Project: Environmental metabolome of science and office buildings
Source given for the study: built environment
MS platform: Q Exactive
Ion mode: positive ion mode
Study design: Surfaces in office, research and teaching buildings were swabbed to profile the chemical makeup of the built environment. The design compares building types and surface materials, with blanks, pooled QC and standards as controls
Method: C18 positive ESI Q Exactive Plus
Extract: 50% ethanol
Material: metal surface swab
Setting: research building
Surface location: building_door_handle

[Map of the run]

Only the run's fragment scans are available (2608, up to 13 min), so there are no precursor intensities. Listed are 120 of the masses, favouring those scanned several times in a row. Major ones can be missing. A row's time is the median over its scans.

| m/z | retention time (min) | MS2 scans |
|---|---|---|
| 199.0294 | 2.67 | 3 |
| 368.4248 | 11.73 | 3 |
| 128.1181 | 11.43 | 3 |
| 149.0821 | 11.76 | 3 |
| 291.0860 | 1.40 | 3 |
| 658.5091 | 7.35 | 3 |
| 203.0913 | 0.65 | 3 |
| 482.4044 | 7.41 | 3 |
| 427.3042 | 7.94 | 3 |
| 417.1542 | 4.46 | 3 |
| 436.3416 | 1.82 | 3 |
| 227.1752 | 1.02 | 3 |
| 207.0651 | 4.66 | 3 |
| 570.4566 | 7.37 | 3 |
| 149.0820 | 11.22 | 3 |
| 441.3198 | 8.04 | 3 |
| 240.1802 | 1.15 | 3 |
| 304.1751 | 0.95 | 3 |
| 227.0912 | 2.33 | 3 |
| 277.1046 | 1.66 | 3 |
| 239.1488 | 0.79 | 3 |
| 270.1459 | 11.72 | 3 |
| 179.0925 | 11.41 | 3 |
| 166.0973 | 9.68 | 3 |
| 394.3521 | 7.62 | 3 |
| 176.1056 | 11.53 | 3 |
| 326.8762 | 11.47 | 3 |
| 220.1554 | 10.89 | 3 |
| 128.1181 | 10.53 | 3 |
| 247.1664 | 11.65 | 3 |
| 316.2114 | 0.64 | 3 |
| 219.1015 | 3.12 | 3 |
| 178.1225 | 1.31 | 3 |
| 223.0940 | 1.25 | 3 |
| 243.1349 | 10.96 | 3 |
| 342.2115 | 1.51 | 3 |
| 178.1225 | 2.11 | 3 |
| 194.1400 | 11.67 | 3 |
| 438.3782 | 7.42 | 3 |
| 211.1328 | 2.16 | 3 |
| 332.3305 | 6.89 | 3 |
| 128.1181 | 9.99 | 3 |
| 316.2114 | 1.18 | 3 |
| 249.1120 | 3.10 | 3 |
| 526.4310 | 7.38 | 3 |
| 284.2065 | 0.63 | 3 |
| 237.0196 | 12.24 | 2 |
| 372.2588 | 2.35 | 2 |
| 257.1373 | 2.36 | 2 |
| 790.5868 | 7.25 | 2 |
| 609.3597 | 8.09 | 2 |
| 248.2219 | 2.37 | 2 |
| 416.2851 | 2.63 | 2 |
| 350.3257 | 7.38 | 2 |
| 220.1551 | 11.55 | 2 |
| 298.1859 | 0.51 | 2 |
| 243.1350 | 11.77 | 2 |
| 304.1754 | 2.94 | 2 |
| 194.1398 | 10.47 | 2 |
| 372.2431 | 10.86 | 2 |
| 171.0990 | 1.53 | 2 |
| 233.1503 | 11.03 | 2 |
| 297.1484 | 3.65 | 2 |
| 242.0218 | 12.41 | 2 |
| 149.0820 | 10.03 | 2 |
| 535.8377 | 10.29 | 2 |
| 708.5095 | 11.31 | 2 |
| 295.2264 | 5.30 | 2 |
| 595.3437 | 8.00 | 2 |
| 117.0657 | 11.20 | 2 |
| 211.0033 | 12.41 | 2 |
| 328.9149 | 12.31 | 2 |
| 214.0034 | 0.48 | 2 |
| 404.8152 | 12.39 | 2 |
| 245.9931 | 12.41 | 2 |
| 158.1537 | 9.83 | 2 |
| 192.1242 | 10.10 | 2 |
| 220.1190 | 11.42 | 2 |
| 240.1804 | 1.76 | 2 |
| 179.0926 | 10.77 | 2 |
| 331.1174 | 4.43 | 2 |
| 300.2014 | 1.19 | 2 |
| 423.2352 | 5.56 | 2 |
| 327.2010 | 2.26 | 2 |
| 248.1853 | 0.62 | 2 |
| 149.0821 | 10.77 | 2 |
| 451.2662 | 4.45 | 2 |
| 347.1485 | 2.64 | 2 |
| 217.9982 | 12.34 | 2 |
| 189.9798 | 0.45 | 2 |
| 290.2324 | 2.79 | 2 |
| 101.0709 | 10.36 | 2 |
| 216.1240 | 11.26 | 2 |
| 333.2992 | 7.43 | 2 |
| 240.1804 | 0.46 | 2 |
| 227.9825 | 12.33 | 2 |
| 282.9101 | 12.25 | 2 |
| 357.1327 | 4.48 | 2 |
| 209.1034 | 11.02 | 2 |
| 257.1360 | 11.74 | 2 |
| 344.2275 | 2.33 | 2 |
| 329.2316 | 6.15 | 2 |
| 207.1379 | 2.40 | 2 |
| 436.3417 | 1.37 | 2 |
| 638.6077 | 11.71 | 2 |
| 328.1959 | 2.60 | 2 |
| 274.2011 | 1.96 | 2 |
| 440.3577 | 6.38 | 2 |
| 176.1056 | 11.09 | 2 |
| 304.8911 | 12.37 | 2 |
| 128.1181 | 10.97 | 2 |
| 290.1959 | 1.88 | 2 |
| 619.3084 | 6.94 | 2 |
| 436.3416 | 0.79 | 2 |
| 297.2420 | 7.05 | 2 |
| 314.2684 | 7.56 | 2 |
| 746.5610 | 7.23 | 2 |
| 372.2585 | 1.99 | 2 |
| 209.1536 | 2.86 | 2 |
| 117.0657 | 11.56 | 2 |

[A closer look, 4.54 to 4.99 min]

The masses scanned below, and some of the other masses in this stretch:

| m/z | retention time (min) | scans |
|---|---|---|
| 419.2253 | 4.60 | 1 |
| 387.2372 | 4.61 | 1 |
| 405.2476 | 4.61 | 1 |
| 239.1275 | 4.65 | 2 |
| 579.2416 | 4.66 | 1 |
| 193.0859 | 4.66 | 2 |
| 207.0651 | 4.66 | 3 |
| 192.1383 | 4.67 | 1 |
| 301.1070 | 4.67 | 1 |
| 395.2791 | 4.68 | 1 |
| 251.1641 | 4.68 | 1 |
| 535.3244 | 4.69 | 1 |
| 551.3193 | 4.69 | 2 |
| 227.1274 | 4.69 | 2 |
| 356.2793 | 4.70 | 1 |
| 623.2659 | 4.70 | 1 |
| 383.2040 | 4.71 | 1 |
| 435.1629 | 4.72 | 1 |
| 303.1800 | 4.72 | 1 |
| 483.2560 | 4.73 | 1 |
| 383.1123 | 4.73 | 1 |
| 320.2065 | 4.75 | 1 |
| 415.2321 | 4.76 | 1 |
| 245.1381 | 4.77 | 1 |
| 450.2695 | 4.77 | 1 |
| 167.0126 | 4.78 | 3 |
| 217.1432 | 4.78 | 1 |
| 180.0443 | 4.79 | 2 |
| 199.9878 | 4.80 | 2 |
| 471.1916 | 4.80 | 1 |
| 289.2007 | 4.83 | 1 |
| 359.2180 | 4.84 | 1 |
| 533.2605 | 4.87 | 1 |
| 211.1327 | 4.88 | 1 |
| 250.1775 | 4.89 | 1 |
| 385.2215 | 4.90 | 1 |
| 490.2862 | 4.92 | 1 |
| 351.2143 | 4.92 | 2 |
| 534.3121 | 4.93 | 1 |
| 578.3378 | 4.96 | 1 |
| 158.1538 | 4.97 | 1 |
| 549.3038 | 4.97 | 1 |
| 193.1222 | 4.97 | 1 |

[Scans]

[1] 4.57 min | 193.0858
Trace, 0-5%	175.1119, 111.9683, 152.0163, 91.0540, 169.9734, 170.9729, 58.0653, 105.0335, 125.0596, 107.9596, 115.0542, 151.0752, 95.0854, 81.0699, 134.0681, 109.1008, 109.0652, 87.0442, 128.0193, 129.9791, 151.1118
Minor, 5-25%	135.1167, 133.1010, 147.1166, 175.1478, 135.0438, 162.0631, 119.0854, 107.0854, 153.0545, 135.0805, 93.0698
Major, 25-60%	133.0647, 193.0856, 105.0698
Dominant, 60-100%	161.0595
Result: The ion is C11H13O3+. Confidence 1.00.
Annotated peaks:
  m/z 93.0698 C7H9+
  m/z 105.0698 C8H9+
  m/z 107.0854 C8H11+
  m/z 119.0854 C9H11+
  m/z 133.0647 C9H9O+
  m/z 135.0438 C8H7O2+
  m/z 135.0805 C9H11O+
  m/z 153.0545 C8H9O3+
  m/z 161.0595 C10H9O2+
  m/z 193.0856 precursor

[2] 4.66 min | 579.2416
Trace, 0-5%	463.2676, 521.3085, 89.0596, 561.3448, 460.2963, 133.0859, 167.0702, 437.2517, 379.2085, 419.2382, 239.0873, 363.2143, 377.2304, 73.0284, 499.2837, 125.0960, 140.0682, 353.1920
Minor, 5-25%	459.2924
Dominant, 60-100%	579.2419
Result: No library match. No formula scored well. By mass alone: 133.0859 C6H13O3+, 89.0596 C4H9O2+.

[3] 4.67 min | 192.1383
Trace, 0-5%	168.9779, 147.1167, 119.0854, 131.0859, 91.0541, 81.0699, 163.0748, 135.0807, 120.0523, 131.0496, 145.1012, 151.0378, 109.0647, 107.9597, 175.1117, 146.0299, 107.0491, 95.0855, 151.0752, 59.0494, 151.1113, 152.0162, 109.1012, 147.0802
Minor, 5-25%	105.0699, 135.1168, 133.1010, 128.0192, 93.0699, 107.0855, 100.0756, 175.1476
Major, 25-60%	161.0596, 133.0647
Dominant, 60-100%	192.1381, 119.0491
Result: The ion is C12H18NO+. Confidence 1.00.
Annotated peaks:
  m/z 81.0699 C6H9+
  m/z 91.0541 C7H7+
  m/z 93.0699 C7H9+
  m/z 100.0756 C5H10NO+
  m/z 105.0699 C8H9+
  m/z 107.0855 C8H11+
  m/z 119.0491 C8H7O+
  m/z 119.0854 C9H11+
  m/z 131.0859 C10H11+
  m/z 133.0647 C9H9O+
  m/z 133.1010 C10H13+
  m/z 135.1168 C10H15+
  m/z 147.1167 C11H15+
  m/z 192.1381 precursor

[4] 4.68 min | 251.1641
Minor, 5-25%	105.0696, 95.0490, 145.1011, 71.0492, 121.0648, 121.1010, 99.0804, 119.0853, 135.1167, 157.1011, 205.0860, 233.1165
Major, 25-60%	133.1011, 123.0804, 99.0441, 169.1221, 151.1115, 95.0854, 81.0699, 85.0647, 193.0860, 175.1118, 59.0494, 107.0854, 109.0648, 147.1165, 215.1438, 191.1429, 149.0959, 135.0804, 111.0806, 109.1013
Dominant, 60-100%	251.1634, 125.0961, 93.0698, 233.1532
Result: The ion is C15H23O3+. Confidence 1.00.
Annotated peaks:
  m/z 59.0494 C3H7O+
  m/z 71.0492 C4H7O+
  m/z 81.0699 C6H9+
  m/z 85.0647 C5H9O+
  m/z 93.0698 C7H9+
  m/z 95.0490 C6H7O+
  m/z 95.0854 C7H11+
  m/z 99.0441 C5H7O2+
  m/z 99.0804 C6H11O+
  m/z 105.0696 C8H9+
  m/z 107.0854 C8H11+
  m/z 109.0648 C7H9O+
  m/z 109.1013 C8H13+
  m/z 111.0806 C7H11O+
  m/z 119.0853 C9H11+
  m/z 121.0648 C8H9O+
  m/z 121.1010 C9H13+
  m/z 123.0804 C8H11O+
  m/z 125.0961 C8H13O+
  m/z 133.1011 C10H13+
  m/z 135.0804 C9H11O+
  m/z 135.1167 C10H15+
  m/z 145.1011 C11H13+
  m/z 147.1165 C11H15+
  m/z 149.0959 C10H13O+
  m/z 151.1115 C10H15O+
  m/z 157.1011 C12H13+
  m/z 169.1221 C10H17O2+
  m/z 175.1118 C12H15O+
  m/z 191.1429 C13H19O+
  m/z 193.0860 C11H13O3+
  m/z 215.1438 C15H19O+
  m/z 233.1532 C15H21O2+
  m/z 251.1634 precursor

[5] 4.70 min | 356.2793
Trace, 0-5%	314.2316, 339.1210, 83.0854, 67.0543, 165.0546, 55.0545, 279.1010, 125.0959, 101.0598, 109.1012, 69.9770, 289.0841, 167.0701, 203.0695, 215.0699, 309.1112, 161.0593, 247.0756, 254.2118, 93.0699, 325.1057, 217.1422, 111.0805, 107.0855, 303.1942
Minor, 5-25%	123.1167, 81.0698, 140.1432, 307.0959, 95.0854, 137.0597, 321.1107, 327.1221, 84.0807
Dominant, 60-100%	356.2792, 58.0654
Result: Likely formula C20H37NO4 ([M+H]+, ion C20H38NO4+). Confidence 0.95. Class: Fatty Acyls.
Annotated peaks:
  m/z 55.0545 C4H7+
  m/z 58.0654 C3H8N+
  m/z 67.0543 C5H7+
  m/z 81.0698 C6H9+
  m/z 83.0854 C6H11+
  m/z 84.0807 C5H10N+
  m/z 95.0854 C7H11+
  m/z 101.0598 C5H9O2+
  m/z 123.1167 C9H15+
  m/z 125.0959 C8H13O+
  m/z 137.0597 C8H9O2+
  m/z 140.1432 C9H18N+
  m/z 165.0546 C9H9O3+
  m/z 314.2316 C17H32NO4+
  m/z 356.2792 precursor

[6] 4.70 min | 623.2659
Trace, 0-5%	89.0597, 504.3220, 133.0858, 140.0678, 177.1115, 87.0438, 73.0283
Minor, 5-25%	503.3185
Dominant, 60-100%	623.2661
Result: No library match. No formula scored well. By mass alone: 133.0858 C6H13O3+, 89.0597 C4H9O2+.

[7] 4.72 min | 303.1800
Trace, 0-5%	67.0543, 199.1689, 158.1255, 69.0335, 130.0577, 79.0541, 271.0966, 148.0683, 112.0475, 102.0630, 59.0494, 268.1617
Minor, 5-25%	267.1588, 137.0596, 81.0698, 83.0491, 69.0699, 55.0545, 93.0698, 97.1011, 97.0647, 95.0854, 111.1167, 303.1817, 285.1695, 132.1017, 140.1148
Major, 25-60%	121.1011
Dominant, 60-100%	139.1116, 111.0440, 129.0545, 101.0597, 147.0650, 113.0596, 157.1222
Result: The ion is C15H27O6+. Confidence 1.00.
Annotated peaks:
  m/z 55.0545 C4H7+
  m/z 67.0543 C5H7+
  m/z 69.0699 C5H9+
  m/z 81.0698 C6H9+
  m/z 83.0491 C5H7O+
  m/z 93.0698 C7H9+
  m/z 95.0854 C7H11+
  m/z 97.0647 C6H9O+
  m/z 97.1011 C7H13+
  m/z 101.0597 C5H9O2+
  m/z 111.0440 C6H7O2+
  m/z 111.1167 C8H15+
  m/z 113.0596 C6H9O2+
  m/z 121.1011 C9H13+
  m/z 129.0545 C6H9O3+
  m/z 137.0596 C8H9O2+
  m/z 139.1116 C9H15O+
  m/z 147.0650 C6H11O4+
  m/z 157.1222 C9H17O2+
  m/z 199.1689 C12H23O2+
  m/z 267.1588 C15H23O4+
  m/z 285.1695 C15H25O5+
  m/z 303.1817 precursor

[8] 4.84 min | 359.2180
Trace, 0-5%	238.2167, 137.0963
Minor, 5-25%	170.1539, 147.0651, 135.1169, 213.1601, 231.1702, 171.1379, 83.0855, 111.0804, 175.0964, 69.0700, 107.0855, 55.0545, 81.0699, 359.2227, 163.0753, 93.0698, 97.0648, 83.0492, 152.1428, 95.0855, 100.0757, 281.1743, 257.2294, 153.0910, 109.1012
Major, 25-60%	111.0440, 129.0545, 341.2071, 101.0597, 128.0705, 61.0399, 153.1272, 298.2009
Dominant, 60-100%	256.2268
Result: Level 4: C17H30N2O6 | [M+H]+.
Annotated peaks:
  m/z 55.0545 C4H7+
  m/z 69.0700 C5H9+
  m/z 81.0699 C6H9+
  m/z 83.0492 C5H7O+
  m/z 83.0855 C6H11+
  m/z 93.0698 C7H9+
  m/z 95.0855 C7H11+
  m/z 97.0648 C6H9O+
  m/z 100.0757 C5H10NO+
  m/z 101.0597 C5H9O2+
  m/z 107.0855 C8H11+
  m/z 109.1012 C8H13+
  m/z 111.0440 C6H7O2+
  m/z 111.0804 C7H11O+
  m/z 128.0705 C6H10NO2+
  m/z 129.0545 C6H9O3+
  m/z 135.1169 C10H15+
  m/z 137.0963 C9H13O+
  m/z 147.0651 C6H11O4+
  m/z 152.1428 C10H18N+
  m/z 153.0910 C9H13O2+
  m/z 153.1272 C10H17O+
  m/z 163.0753 C10H11O2+
  m/z 170.1539 C10H20NO+
  m/z 171.1379 C10H19O2+
  m/z 175.0964 C8H15O4+
  m/z 213.1601 C11H21N2O2+
  m/z 231.1702 C11H23N2O3+
  m/z 238.2167 C15H28NO+
  m/z 256.2268 C15H30NO2+
  m/z 281.1743 C16H25O4+
  m/z 298.2009 C16H28NO4+
  m/z 341.2071 C17H29N2O5+

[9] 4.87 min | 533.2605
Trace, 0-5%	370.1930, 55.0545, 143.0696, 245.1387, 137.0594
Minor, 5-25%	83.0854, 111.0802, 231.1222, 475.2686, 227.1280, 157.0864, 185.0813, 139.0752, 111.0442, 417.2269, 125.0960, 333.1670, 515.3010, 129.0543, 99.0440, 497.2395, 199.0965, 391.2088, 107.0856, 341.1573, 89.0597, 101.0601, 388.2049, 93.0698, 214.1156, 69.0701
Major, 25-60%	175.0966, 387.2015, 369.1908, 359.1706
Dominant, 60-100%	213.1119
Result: Ion formula probably C25H41O12+. Confidence 0.55.
Annotated peaks:
  m/z 55.0545 C4H7+
  m/z 69.0701 C5H9+
  m/z 83.0854 C6H11+
  m/z 89.0597 C4H9O2+
  m/z 93.0698 C7H9+
  m/z 99.0440 C5H7O2+
  m/z 101.0601 C5H9O2+
  m/z 107.0856 C8H11+
  m/z 111.0442 C6H7O2+
  m/z 111.0802 C7H11O+
  m/z 125.0960 C8H13O+
  m/z 129.0543 C6H9O3+
  m/z 139.0752 C8H11O2+
  m/z 143.0696 C7H11O3+
  m/z 157.0864 C8H13O3+
  m/z 175.0966 C8H15O4+
  m/z 185.0813 C9H13O4+
  m/z 199.0965 C10H15O4+
  m/z 213.1119 C11H17O4+
  m/z 227.1280 C12H19O4+
  m/z 231.1222 C11H19O5+
  m/z 359.1706 C17H27O8+
  m/z 369.1908 C19H29O7+
  m/z 387.2015 C19H31O8+
  m/z 417.2269 C24H33O6+
  m/z 497.2395 C25H37O10+

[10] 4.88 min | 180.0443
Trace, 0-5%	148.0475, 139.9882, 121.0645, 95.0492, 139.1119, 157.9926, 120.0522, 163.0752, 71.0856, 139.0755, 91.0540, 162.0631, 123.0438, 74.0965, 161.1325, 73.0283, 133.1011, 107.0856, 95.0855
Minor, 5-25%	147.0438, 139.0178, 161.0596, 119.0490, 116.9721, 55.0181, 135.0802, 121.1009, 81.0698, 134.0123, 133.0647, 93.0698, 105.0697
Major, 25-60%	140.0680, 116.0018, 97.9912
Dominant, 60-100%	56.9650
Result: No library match. No formula scored well. By mass alone: 105.0697 C8H9+, 55.0181 C3H3O+.

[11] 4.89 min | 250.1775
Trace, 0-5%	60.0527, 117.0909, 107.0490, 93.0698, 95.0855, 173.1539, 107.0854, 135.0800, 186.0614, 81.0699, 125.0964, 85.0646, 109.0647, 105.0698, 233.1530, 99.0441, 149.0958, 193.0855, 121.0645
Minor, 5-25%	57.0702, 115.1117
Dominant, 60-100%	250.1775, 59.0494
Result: Tentatively 13-aminotridec-8-enoic acid, NCCCCC=CCCCCCCC(=O)O or a related isomer (C13H25NO2, [M+Na]+). Confidence 0.60. Class: Fatty Acyls. This ion alone may not settle the call.
Annotated peaks:
  m/z 57.0702 C4H9+
  m/z 59.0494 C3H7O+
  m/z 115.1117 C7H15O+
  m/z 250.1775 precursor

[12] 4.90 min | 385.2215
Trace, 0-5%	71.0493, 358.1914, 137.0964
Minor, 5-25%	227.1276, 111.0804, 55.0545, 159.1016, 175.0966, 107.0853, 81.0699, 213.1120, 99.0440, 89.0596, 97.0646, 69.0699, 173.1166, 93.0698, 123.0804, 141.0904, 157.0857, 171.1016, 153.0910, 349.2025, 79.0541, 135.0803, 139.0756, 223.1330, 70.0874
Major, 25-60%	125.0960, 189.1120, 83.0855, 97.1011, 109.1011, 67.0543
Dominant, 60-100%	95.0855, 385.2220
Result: Ion formula probably C20H33O7+. This ion alone may not settle the call. Confidence 0.57.
Annotated peaks:
  m/z 55.0545 C4H7+
  m/z 67.0543 C5H7+
  m/z 69.0699 C5H9+
  m/z 71.0493 C4H7O+
  m/z 79.0541 C6H7+
  m/z 81.0699 C6H9+
  m/z 83.0855 C6H11+
  m/z 89.0596 C4H9O2+
  m/z 93.0698 C7H9+
  m/z 95.0855 C7H11+
  m/z 97.0646 C6H9O+
  m/z 97.1011 C7H13+
  m/z 99.0440 C5H7O2+
  m/z 107.0853 C8H11+
  m/z 109.1011 C8H13+
  m/z 111.0804 C7H11O+
  m/z 123.0804 C8H11O+
  m/z 125.0960 C8H13O+
  m/z 135.0803 C9H11O+
  m/z 137.0964 C9H13O+
  m/z 139.0756 C8H11O2+
  m/z 141.0904 C8H13O2+
  m/z 153.0910 C9H13O2+
  m/z 157.0857 C8H13O3+
  m/z 159.1016 C8H15O3+
  m/z 171.1016 C9H15O3+
  m/z 173.1166 C9H17O3+
  m/z 175.0966 C8H15O4+
  m/z 189.1120 C9H17O4+
  m/z 213.1120 C11H17O4+
  m/z 223.1330 C13H19O3+
  m/z 227.1276 C12H19O4+
  m/z 385.2220 precursor

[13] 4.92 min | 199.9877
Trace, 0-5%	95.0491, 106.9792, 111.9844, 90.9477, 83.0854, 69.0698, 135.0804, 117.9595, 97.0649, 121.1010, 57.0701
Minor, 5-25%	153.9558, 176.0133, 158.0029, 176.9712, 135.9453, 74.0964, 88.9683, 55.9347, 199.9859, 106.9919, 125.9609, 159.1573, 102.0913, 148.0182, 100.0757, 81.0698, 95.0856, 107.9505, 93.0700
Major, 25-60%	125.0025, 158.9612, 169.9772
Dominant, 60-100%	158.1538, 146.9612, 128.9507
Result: Reads as iron adduct ion (FeC5H8N2O3+). Confidence 0.93.

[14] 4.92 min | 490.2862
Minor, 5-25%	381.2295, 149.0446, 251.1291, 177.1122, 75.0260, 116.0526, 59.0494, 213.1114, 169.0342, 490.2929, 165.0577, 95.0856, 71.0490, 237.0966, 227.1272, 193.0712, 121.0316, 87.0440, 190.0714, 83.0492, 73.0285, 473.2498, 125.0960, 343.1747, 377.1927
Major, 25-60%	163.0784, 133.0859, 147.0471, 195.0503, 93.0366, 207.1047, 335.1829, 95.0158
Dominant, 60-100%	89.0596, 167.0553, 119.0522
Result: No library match. No formula scored well. By mass alone: 133.0859 C6H13O3+, 125.0960 C8H13O+, 95.0856 C7H11+, 89.0596 C4H9O2+, 87.0440 C4H7O2+, 83.0492 C5H7O+, 73.0285 C3H5O2+, 71.0490 C4H7O+, 59.0494 C3H7O+.

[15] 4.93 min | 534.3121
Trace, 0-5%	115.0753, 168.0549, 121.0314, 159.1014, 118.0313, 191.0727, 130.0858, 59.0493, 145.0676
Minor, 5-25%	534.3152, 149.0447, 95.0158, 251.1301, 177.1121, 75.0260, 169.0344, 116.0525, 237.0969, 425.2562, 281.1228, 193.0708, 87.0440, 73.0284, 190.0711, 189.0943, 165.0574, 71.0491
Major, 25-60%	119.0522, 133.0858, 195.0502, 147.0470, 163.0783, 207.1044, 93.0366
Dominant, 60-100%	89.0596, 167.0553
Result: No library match. No formula scored well. By mass alone: 133.0858 C6H13O3+, 89.0596 C4H9O2+, 87.0440 C4H7O2+, 73.0284 C3H5O2+, 71.0491 C4H7O+.

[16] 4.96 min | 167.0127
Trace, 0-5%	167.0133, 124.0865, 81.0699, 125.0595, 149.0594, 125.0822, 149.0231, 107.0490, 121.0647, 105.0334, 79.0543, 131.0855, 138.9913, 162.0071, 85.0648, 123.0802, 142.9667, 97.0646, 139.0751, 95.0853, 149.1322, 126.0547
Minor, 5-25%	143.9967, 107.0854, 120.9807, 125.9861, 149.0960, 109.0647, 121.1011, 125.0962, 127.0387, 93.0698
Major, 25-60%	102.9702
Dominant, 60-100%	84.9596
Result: Reads as calcium adduct ion (CaC5H7N2O2+). Confidence 0.54.

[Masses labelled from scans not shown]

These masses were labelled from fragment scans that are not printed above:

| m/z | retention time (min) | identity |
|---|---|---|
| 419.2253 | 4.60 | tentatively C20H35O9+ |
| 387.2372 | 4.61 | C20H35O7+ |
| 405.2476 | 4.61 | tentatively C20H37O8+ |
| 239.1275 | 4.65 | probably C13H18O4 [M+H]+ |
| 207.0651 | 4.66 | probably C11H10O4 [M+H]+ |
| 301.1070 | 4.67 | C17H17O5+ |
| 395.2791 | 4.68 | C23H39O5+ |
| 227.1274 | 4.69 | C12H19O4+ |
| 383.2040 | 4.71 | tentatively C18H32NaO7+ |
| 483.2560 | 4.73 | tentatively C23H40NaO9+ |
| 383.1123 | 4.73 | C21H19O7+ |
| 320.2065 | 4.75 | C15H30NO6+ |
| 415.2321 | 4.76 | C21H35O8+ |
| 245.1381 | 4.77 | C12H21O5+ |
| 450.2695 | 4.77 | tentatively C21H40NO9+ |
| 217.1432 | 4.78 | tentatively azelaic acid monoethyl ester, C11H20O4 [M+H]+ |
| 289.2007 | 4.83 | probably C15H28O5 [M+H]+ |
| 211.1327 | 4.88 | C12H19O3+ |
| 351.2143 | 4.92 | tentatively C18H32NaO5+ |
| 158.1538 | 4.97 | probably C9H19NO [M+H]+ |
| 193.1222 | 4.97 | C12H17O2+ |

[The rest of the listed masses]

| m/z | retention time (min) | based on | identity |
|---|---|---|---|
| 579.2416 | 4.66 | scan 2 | unknown |
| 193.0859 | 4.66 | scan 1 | C11H13O3+ |
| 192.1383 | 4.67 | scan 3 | C12H18NO+ |
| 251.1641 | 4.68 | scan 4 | C15H23O3+ |
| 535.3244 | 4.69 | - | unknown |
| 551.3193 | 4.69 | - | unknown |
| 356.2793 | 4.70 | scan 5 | probably C20H37NO4 [M+H]+ |
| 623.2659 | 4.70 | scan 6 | unknown |
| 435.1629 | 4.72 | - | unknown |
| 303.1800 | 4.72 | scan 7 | C15H27O6+ |
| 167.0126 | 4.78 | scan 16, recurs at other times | probably a calcium adduct ion (perhaps background, or a peak's tail) |
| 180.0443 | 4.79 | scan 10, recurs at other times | unknown (perhaps background, or a peak's tail) |
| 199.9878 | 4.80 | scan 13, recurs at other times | probably an iron adduct ion (perhaps background, or a peak's tail) |
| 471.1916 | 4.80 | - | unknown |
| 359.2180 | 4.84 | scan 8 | probably C17H30N2O6 [M+H]+ |
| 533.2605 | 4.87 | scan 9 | tentatively C25H41O12+ |
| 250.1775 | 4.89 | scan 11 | tentatively 13-aminotridec-8-enoic acid or an isomer, C13H25NO2 [M+Na]+ |
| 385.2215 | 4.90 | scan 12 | tentatively C20H33O7+ |
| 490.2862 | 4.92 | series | likely a PEG-type polymer or detergent, one of a series 44.026 Da apart in neutral mass |
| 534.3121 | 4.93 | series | likely a PEG-type polymer or detergent, one of a series 44.026 Da apart in neutral mass |
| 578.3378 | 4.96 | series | likely a PEG-type polymer or detergent, one of a series 44.026 Da apart in neutral mass |
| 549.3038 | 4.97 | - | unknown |